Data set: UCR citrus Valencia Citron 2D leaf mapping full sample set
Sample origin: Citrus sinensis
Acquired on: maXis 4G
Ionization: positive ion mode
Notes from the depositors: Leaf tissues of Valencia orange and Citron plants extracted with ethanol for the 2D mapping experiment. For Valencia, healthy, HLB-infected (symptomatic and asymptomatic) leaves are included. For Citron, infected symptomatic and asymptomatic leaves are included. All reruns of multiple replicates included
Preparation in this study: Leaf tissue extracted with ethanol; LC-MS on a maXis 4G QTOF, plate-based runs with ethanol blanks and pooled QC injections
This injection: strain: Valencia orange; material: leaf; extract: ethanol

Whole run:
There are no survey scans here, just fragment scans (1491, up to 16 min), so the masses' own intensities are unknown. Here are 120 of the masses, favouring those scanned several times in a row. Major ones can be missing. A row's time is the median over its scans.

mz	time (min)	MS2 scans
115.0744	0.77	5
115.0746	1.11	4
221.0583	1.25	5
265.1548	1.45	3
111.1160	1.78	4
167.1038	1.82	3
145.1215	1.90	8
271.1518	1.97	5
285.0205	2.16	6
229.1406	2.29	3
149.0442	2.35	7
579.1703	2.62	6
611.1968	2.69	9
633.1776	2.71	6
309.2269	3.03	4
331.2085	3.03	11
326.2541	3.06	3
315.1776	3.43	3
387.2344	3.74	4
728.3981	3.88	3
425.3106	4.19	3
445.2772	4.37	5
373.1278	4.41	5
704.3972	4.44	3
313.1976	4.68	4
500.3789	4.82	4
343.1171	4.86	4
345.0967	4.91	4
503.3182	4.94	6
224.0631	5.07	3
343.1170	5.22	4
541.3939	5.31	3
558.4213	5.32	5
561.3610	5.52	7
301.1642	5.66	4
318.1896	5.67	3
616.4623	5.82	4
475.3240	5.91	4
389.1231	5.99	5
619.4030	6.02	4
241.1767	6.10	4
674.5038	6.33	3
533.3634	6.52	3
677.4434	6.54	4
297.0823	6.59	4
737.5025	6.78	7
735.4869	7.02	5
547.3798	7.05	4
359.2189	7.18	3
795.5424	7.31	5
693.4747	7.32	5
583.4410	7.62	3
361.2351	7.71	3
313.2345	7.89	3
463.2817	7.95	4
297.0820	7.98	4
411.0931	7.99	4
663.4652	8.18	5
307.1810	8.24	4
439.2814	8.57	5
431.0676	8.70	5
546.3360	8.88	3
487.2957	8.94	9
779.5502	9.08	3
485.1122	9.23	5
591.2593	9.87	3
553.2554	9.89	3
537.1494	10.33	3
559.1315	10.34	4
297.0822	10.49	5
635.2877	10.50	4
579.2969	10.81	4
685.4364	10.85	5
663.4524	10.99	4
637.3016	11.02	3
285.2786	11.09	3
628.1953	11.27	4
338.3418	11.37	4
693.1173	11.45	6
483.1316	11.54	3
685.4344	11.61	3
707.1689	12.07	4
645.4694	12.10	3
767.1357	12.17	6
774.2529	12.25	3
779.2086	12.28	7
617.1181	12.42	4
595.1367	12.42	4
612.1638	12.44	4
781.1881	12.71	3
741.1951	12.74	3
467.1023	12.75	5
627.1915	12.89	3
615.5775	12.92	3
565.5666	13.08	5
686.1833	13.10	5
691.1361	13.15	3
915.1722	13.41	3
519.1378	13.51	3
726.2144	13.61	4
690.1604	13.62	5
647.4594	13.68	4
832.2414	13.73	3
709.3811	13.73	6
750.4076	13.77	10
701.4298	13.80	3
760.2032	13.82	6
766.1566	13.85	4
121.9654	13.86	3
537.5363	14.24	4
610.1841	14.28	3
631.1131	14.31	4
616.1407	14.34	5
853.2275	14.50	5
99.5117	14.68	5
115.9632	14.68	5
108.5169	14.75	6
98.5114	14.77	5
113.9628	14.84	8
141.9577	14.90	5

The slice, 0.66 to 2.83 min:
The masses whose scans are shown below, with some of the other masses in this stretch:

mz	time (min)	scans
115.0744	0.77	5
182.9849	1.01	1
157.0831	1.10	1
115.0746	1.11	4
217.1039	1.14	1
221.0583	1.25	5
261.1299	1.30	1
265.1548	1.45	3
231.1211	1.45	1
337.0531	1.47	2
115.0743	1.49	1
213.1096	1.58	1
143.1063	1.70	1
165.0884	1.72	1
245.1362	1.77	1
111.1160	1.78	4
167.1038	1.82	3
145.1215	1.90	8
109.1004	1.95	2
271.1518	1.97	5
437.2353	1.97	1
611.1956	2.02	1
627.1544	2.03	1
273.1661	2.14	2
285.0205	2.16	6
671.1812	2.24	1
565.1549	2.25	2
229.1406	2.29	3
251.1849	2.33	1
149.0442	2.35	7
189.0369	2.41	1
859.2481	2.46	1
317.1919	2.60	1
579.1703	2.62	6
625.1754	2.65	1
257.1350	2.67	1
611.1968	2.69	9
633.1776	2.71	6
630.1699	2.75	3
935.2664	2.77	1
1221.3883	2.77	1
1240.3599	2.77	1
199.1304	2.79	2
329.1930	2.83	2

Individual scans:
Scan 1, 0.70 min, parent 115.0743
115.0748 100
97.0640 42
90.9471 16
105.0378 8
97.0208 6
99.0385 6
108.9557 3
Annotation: Ion C6H11O2+, likely [M+H]+ of C6H10O2; structure open. A better scan would help confirm this. Estimated probability 0.89.
Chance of each structure for C6H10O2 [M+H]+: 28% Caprolactone, O=C1CCCCCO1; 4% 5-Hexanolide, CC1CCCC(=O)O1; 4% Hexane-2,5-dione, CC(=O)CCC(C)=O; 3% Gamma-Caprolactone, CCC1CCC(=O)O1; 61% not listed
Assigned peaks: 97.0640 C6H9O+ (H2O lost); 115.0748 C6H11O2+ (precursor)

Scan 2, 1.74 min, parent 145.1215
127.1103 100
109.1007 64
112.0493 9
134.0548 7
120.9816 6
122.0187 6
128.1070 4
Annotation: Tentative composition C8H17O2+. Estimated probability 0.81.
Assigned peaks: 109.1007 C8H13+ (2 H2O lost); 127.1103 C8H15O+ (H2O lost)

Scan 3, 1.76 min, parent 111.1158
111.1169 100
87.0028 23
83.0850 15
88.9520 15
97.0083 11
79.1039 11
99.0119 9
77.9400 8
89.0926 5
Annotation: Tentative composition C8H15+. A better scan would help confirm this.

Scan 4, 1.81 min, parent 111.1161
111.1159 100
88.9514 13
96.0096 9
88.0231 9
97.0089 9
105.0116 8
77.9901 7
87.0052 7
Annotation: Tentative composition C8H15+. A better scan would help confirm this.

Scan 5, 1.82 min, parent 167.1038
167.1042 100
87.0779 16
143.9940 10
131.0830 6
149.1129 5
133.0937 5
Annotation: Tentative composition C8H16NaO2+.

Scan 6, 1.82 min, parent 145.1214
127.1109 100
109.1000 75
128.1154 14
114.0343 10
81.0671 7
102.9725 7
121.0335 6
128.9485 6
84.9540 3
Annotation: Ion C8H17O2+, likely [M+H]+ of C8H16O2; structure open. A better scan would help confirm this. Estimated probability 0.88.
Assigned peaks: 109.1000 C8H13+ (2 H2O lost); 127.1109 C8H15O+ (H2O lost)

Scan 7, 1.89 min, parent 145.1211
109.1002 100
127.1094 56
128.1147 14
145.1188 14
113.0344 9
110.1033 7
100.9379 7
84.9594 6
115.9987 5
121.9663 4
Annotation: Ion C8H17O2+, likely [M+H]+ of C8H16O2; structure open. A better scan would help confirm this. Estimated probability 0.91.
Assigned peaks: 109.1002 C8H13+ (2 H2O lost)

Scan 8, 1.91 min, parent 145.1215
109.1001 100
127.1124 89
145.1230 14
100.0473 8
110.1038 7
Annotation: Ion C8H17O2+, likely [M+H]+ of C8H16O2; structure open. Estimated probability 0.86.
Chance of each structure for C8H16O2 [M+H]+: 13% Tetrahydro-2,5-dimethyl-2H-pyranmethanol, CC1CCC(C)(CO)OC1; 87% not listed
Assigned peaks: 109.1001 C8H13+ (2 H2O lost); 127.1124 C8H15O+ (H2O lost); 145.1230 C8H17O2+ (precursor)

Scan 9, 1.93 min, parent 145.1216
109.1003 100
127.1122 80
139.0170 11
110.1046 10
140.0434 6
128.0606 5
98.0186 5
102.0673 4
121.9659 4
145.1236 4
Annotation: Ion C8H17O2+, likely [M+H]+ of C8H16O2; structure open. Estimated probability 0.84.
Chance of each structure for C8H16O2 [M+H]+: 13% Tetrahydro-2,5-dimethyl-2H-pyranmethanol, CC1CCC(C)(CO)OC1; 87% not listed
Assigned peaks: 109.1003 C8H13+ (2 H2O lost); 127.1122 C8H15O+ (H2O lost); 145.1236 C8H17O2+ (precursor)

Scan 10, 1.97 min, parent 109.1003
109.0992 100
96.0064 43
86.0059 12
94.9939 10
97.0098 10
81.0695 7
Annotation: Losses from the precursor: C2H4 to 81.0695.

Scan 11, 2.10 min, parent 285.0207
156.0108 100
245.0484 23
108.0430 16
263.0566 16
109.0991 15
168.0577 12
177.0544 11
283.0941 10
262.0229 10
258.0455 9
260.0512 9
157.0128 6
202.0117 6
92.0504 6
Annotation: [M+H]+ of C10H9ClN4O2S; a weak lead is Sulfaclozine, Nc1ccc(S(=O)(=O)Nc2cncc(Cl)n2)cc1 or something close to it. Estimated probability 0.60. Class: Benzene and substituted derivatives.
Assigned peaks: 92.0504 C6H6N+; 156.0108 C6H6NO2S+; 168.0577 C7H10N3S+

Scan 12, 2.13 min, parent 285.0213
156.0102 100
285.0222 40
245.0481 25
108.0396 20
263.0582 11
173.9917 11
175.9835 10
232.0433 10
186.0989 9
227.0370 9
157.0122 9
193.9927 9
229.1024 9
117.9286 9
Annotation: [M+H]+ of C10H9ClN4O2S; best candidate, uncertain: Sulfachloropyridazine, Nc1ccc(S(=O)(=O)Nc2ccc(Cl)nn2)cc1. Estimated probability 0.58. Class: Benzene and substituted derivatives.
Chance of each structure for C10H9ClN4O2S [M+H]+: 58% Sulfachloropyridazine, Nc1ccc(S(=O)(=O)Nc2ccc(Cl)nn2)cc1; 22% Sulfaclozine, Nc1ccc(S(=O)(=O)Nc2cncc(Cl)n2)cc1; 20% not listed
Assigned peaks: 156.0102 C6H6NO2S+; 285.0222 C10H10ClN4O2S+ (precursor)

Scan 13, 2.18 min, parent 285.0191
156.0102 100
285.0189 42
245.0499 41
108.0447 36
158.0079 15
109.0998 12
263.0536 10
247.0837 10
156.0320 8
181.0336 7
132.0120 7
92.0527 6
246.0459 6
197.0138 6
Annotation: [M+H]+ of C10H9ClN4O2S; best candidate, uncertain: Sulfachloropyridazine, Nc1ccc(S(=O)(=O)Nc2ccc(Cl)nn2)cc1. Estimated probability 0.58. Class: Benzene and substituted derivatives.
Chance of each structure for C10H9ClN4O2S [M+H]+: 58% Sulfachloropyridazine, Nc1ccc(S(=O)(=O)Nc2ccc(Cl)nn2)cc1; 27% Sulfaclozine, Nc1ccc(S(=O)(=O)Nc2cncc(Cl)n2)cc1; 15% not listed
Assigned peaks: 108.0447 C6H6NO+; 132.0120 C4H6NO2S+; 156.0102 C6H6NO2S+; 156.0320 C6H7ClN3+; 285.0189 C10H10ClN4O2S+ (precursor)

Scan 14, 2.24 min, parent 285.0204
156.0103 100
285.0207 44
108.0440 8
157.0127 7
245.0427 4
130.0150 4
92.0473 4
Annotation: [M+H]+ of C10H9ClN4O2S, probably Sulfachloropyridazine, Nc1ccc(S(=O)(=O)Nc2ccc(Cl)nn2)cc1. Estimated probability 0.89. Class: Benzene and substituted derivatives.
Chance of each structure for C10H9ClN4O2S [M+H]+: 89% Sulfachloropyridazine, Nc1ccc(S(=O)(=O)Nc2ccc(Cl)nn2)cc1; 4% Sulfaclozine, Nc1ccc(S(=O)(=O)Nc2cncc(Cl)n2)cc1; 7% not listed
Assigned peaks: 108.0440 C6H6NO+; 156.0103 C6H6NO2S+ (*S(=O)(=O)c1ccc(N)cc1); 285.0207 C10H10ClN4O2S+ (precursor)

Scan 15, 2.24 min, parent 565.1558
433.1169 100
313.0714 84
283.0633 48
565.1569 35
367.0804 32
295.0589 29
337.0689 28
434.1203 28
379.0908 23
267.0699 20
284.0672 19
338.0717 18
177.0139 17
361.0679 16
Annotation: Composition C26H29O14+; not identified further. Estimated probability 1.00.
Assigned peaks: 267.0699 C9H15O9+; 283.0633 C9H15O10+; 295.0589 C17H11O5+; 313.0714 C17H13O6+; 337.0689 C19H13O6+; 367.0804 C20H15O7+; 565.1569 C26H29O14+ (precursor)

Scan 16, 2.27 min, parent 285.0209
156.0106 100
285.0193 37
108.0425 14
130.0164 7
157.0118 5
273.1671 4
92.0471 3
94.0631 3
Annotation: [M+H]+ of C10H9ClN4O2S, probably Sulfachloropyridazine, Nc1ccc(S(=O)(=O)Nc2ccc(Cl)nn2)cc1. Estimated probability 0.76. Class: Benzene and substituted derivatives.
Chance of each structure for C10H9ClN4O2S [M+H]+: 76% Sulfachloropyridazine, Nc1ccc(S(=O)(=O)Nc2ccc(Cl)nn2)cc1; 11% Sulfaclozine, Nc1ccc(S(=O)(=O)Nc2cncc(Cl)n2)cc1; 13% not listed
Assigned peaks: 130.0164 C4H5ClN3+ (*Nc1ccc(Cl)nn1); 156.0106 C6H6NO2S+ (*S(=O)(=O)c1ccc(N)cc1); 285.0193 C10H10ClN4O2S+ (precursor)

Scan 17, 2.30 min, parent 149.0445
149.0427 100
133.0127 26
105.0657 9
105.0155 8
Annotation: Ion C5H9O5+, likely [M+H]+ of C5H8O5; structure open. A better scan would help confirm this. Estimated probability 0.80.
Chance of each structure for C5H8O5 [M+H]+: 14% Ribono-1,4-lactone, O=C1OC(CO)C(O)C1O; 86% not listed
Assigned peaks: 133.0127 C4H5O5+ (CH4 lost); 149.0427 C5H9O5+ (precursor)

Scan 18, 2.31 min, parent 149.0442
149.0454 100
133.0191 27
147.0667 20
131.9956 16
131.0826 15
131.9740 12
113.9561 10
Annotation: Tentative composition C5H9O5+. A better scan would help confirm this.

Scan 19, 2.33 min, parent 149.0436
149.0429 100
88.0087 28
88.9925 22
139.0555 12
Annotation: Tentative composition C5H9O5+. A better scan would help confirm this.

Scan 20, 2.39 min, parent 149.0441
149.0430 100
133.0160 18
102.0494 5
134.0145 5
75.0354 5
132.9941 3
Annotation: Tentative composition C5H9O5+.

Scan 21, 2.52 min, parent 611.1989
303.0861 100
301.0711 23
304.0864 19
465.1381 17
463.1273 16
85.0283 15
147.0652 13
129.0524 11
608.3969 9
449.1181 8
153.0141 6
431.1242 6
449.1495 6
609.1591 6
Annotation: Ion C28H35O15+, likely [M+H]+ of C28H34O15; structure open. Estimated probability 0.73. Class: Flavonoids.
Chance of each structure for C28H34O15 [M+H]+: 26% Hesperidin, COc1ccc(C2CC(=O)c3c(O)cc(OC4OC(COC5OC(C)C(O)C(O)C5O)C(O)C(O)C4O)cc3O2)cc1O; 5% Neohesperidin, COc1ccc(C2CC(=O)c3c(O)cc(OC4OC(CO)C(O)C(O)C4OC4OC(C)C(O)C(O)C4O)cc3O2)cc1O; 4% COc1cc(O)cc(C2CC(=O)c3c(O)cc(OC4OC(CO)C(O)C(O)C4OC4OC(C)C(O)C(O)C4O)cc3O2)c1; 4% Clematin, COc1cc(C2CC(=O)c3c(O)cc(OC4OC(COC5OC(C)C(O)C(O)C5O)C(O)C(O)C4O)cc3O2)ccc1O; 61% not listed
Assigned peaks: 85.0283 C4H5O2+; 147.0652 C6H11O4+; 301.0711 C16H13O6+; 303.0861 C16H15O6+; 449.1181 C25H21O8+; 465.1381 C22H25O11+

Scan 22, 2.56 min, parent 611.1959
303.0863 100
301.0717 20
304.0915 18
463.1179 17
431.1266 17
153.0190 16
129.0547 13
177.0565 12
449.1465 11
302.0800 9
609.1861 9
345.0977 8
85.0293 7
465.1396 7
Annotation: [M+H]+ of C28H34O15; a weak lead is Hesperidin, COc1ccc(C2CC(=O)c3c(O)cc(OC4OC(COC5OC(C)C(O)C(O)C5O)C(O)C(O)C4O)cc3O2)cc1O or something close to it. Estimated probability 0.65. Class: Flavonoids.
Assigned peaks: 85.0293 C4H5O2+; 129.0547 C6H9O3+; 153.0190 C7H5O4+; 301.0717 C16H13O6+; 303.0863 C16H15O6+; 345.0977 C18H17O7+; 465.1396 C22H25O11+

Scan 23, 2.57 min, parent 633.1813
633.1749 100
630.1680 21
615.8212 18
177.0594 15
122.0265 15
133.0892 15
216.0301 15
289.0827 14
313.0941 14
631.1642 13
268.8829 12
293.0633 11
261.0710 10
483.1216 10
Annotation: Elutes with scan 22, and the two masses fit one molecule, C28H34O15, as [M+H]+ there and [M+Na]+ here. The ion is then C28H34NaO15+.

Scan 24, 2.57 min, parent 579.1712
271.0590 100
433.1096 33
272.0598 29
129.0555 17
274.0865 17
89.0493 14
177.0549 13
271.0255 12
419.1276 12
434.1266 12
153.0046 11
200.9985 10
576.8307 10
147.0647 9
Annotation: Ion C27H31O14+, likely [M+H]+ of C27H30O14; structure open. Estimated probability 0.83. Class: Flavonoids.
Assigned peaks: 129.0555 C6H9O3+; 147.0647 C6H11O4+; 177.0549 C10H9O3+; 271.0590 C15H11O5+; 433.1096 C21H21O10+

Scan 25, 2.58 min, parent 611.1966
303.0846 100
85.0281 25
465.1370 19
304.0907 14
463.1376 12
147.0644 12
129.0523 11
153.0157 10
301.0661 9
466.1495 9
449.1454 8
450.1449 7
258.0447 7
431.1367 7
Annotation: [M+H]+ of C28H34O15; a weak lead is Hesperidin, COc1ccc(C2CC(=O)c3c(O)cc(OC4OC(COC5OC(C)C(O)C(O)C5O)C(O)C(O)C4O)cc3O2)cc1O or something close to it. Estimated probability 0.65. Class: Flavonoids.
Assigned peaks: 85.0281 C4H5O2+; 147.0644 C6H11O4+; 303.0846 C16H15O6+; 431.1367 C15H27O14+; 449.1454 C22H25O10+; 463.1376 C26H23O8+; 465.1370 C22H25O11+

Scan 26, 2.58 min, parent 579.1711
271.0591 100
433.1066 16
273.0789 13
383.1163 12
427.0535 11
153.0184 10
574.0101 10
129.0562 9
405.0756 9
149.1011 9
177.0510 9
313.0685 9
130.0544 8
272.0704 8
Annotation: Ion C27H31O14+, likely [M+H]+ of C27H30O14; structure open. Estimated probability 0.81.
Chance of each structure: 8% Isorhoifolin, CC1OC(OCC2OC(Oc3cc(O)c4c(=O)cc(-c5ccc(O)cc5)oc4c3)C(O)C(O)C2O)C(O)C(O)C1O as [M+H]+; 3% pelargonidin-3-O-rutinoside, CC1OC(OCC2OC(Oc3cc4c(O)cc(O)cc4[o+]c3-c3ccc(O)cc3)C(O)C(O)C2O)C(O)C(O)C1O as [M]+; 3% CC1OC(OCC2OC(Oc3ccc(-c4cc(=O)c5c(O)cc(O)cc5o4)cc3)C(O)C(O)C2O)C(O)C(O)C1O as [M+H]+ (in silico); 86% not listed
Assigned peaks: 153.0184 C7H5O4+; 271.0591 C15H11O5+; 273.0789 C8H17O10+; 313.0685 C17H13O6+; 383.1163 C14H23O12+

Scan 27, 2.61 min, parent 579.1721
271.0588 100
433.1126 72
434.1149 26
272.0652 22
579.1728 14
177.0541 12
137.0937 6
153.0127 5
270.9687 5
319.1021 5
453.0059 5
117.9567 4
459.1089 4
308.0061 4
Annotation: [M+H]+ of C27H30O14; a weak lead is Isorhoifolin, CC1OC(OCC2OC(Oc3cc(O)c4c(=O)cc(-c5ccc(O)cc5)oc4c3)C(O)C(O)C2O)C(O)C(O)C1O or something close to it. Estimated probability 0.66.
Assigned peaks: 177.0541 C10H9O3+; 271.0588 C15H11O5+; 319.1021 C13H19O9+; 433.1126 C21H21O10+; 579.1728 C27H31O14+ (precursor)

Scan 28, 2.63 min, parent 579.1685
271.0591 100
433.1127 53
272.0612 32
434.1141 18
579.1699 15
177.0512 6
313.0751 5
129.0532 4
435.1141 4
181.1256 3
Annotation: [M+H]+ of C27H30O14; a weak lead is Isorhoifolin, CC1OC(OCC2OC(Oc3cc(O)c4c(=O)cc(-c5ccc(O)cc5)oc4c3)C(O)C(O)C2O)C(O)C(O)C1O or something close to it. Estimated probability 0.66.
Assigned peaks: 129.0532 C6H9O3+; 271.0591 C15H11O5+; 313.0751 C10H17O11+; 433.1127 C21H21O10+; 435.1141 C17H23O13+; 579.1699 C27H31O14+ (precursor)

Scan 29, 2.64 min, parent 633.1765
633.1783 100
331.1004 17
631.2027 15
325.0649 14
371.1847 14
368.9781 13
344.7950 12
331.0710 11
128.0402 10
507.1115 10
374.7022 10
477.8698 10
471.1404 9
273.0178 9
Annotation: Elutes with scan 22, and together they fit one molecule, C28H34O15, as [M+H]+ there and [M+Na]+ here. The ion is then C28H34NaO15+.

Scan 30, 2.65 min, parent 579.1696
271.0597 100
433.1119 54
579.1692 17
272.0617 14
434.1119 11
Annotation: [M+H]+ of C27H30O14; a weak lead is Isorhoifolin, CC1OC(OCC2OC(Oc3cc(O)c4c(=O)cc(-c5ccc(O)cc5)oc4c3)C(O)C(O)C2O)C(O)C(O)C1O or something close to it. Estimated probability 0.68.
Assigned peaks: 271.0597 C15H11O5+; 433.1119 C21H21O10+; 579.1692 C27H31O14+ (precursor)

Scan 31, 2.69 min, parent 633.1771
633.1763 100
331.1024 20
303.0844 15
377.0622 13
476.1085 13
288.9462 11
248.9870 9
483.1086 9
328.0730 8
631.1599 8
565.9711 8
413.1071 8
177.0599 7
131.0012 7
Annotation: Comes out with scan 22, and the two masses fit one molecule, C28H34O15, as [M+H]+ there and [M+Na]+ here. The ion is then C28H34NaO15+.
Chance of each structure for C28H34O15 [M+Na]+: 7% Hesperidin, COc1ccc(C2CC(=O)c3c(O)cc(OC4OC(COC5OC(C)C(O)C(O)C5O)C(O)C(O)C4O)cc3O2)cc1O; 5% Clematin, COc1cc(C2CC(=O)c3c(O)cc(OC4OC(COC5OC(C)C(O)C(O)C5O)C(O)C(O)C4O)cc3O2)ccc1O; 88% not listed
Assigned peaks: 248.9870 C7H5O10+; 331.1024 C14H19O9+; 377.0622 C19H14NaO7+; 633.1763 C28H34NaO15+ (precursor)

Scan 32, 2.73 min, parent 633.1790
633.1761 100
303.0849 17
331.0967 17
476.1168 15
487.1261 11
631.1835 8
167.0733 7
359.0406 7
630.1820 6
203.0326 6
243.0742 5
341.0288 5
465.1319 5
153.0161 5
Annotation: Comes out with scan 22, and the two masses fit one molecule, C28H34O15, as [M+H]+ there and [M+Na]+ here. The ion is then C28H34NaO15+.
Assigned peaks: 153.0161 C5H6NaO4+; 487.1261 C24H23O11+; 633.1761 C28H34NaO15+ (precursor)

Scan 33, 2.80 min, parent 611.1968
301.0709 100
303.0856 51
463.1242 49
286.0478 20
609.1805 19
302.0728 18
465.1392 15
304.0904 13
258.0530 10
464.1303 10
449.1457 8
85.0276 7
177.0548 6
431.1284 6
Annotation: Likely Hesperidin, COc1ccc(C2CC(=O)c3c(O)cc(OC4OC(COC5OC(C)C(O)C(O)C5O)C(O)C(O)C4O)cc3O2)cc1O or a close isomer (C28H34O15, [M+H]+). Estimated probability 0.82. Class: Flavonoids.
Chance of each structure for C28H34O15 [M+H]+: 35% Hesperidin, COc1ccc(C2CC(=O)c3c(O)cc(OC4OC(COC5OC(C)C(O)C(O)C5O)C(O)C(O)C4O)cc3O2)cc1O; 4% Neohesperidin, COc1ccc(C2CC(=O)c3c(O)cc(OC4OC(CO)C(O)C(O)C4OC4OC(C)C(O)C(O)C4O)cc3O2)cc1O; 4% Clematin, COc1cc(C2CC(=O)c3c(O)cc(OC4OC(COC5OC(C)C(O)C(O)C5O)C(O)C(O)C4O)cc3O2)ccc1O; 4% COc1ccc(C=CC(=O)c2c(O)cc(OC3OC(CO)C(O)C(O)C3OC3OC(C)C(O)C(O)C3O)cc2O)cc1O; 53% not listed
Assigned peaks: 85.0276 C4H5O2+; 177.0548 C10H9O3+; 301.0709 C16H13O6+; 303.0856 C16H15O6+; 449.1457 C22H25O10+; 463.1242 C22H23O11+; 465.1392 C22H25O11+

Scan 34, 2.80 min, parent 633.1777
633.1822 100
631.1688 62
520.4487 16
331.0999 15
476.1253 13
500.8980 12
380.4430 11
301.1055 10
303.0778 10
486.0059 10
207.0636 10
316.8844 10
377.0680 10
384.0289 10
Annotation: Appears at about the same time as scan 33, and the two masses fit one molecule, C28H34O15, as [M+H]+ there and [M+Na]+ here. So this ion is probably C28H34NaO15+.

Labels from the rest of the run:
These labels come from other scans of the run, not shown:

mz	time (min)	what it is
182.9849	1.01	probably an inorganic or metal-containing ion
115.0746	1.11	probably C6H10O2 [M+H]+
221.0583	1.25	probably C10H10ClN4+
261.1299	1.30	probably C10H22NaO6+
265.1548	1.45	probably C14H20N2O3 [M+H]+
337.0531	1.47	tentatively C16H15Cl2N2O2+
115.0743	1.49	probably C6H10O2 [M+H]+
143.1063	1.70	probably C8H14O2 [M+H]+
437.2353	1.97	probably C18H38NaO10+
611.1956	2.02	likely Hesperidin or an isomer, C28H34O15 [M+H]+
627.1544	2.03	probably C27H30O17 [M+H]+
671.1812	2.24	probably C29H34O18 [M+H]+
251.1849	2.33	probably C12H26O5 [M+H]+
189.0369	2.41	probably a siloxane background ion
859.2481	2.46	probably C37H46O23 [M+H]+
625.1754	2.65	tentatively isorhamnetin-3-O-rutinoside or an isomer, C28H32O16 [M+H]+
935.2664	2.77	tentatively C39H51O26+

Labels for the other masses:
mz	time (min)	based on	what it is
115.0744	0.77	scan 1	probably C6H10O2 [M+H]+
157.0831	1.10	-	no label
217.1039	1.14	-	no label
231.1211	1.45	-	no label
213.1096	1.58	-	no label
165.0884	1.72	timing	probably [M+Na]+ of the molecule that gives 143.1063 (C8H14O2)
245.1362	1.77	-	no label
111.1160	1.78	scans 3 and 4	tentatively C8H15+
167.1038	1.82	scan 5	tentatively C8H16NaO2+
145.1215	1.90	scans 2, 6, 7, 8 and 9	probably C8H16O2 [M+H]+
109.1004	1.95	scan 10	no label
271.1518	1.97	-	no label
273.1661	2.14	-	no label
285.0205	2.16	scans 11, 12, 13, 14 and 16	likely Sulfachloropyridazine, C10H9ClN4O2S [M+H]+, often an added standard
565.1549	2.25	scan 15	C26H29O14+
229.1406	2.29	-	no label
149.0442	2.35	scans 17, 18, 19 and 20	probably C5H8O5 [M+H]+
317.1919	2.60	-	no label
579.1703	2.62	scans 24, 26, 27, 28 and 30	tentatively Isorhoifolin or an isomer, C27H30O14 [M+H]+
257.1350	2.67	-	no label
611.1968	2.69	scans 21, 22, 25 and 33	likely Hesperidin or an isomer, C28H34O15 [M+H]+
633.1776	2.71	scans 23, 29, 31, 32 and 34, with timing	probably [M+Na]+ of the molecule that gives 611.1968 (likely Hesperidin or an isomer)
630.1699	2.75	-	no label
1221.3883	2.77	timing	probably [2M+H]+ of the molecule that gives 611.1968 (likely Hesperidin or an isomer)
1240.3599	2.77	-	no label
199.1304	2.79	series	probably a PEG-type polymer or detergent, one of a series 44.026 Da apart in neutral mass
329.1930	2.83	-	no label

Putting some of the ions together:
- At 1.70 min, 2 masses probably come from one molecule, C8H14O2: 143.1063 [M+H]+ and 165.0884 [M+Na]+.
- At 2.69 min, 3 masses probably come from one molecule, likely Hesperidin or an isomer (C28H34O15): 611.1968 [M+H]+, 633.1776 [M+Na]+ and 1221.3883 [2M+H]+.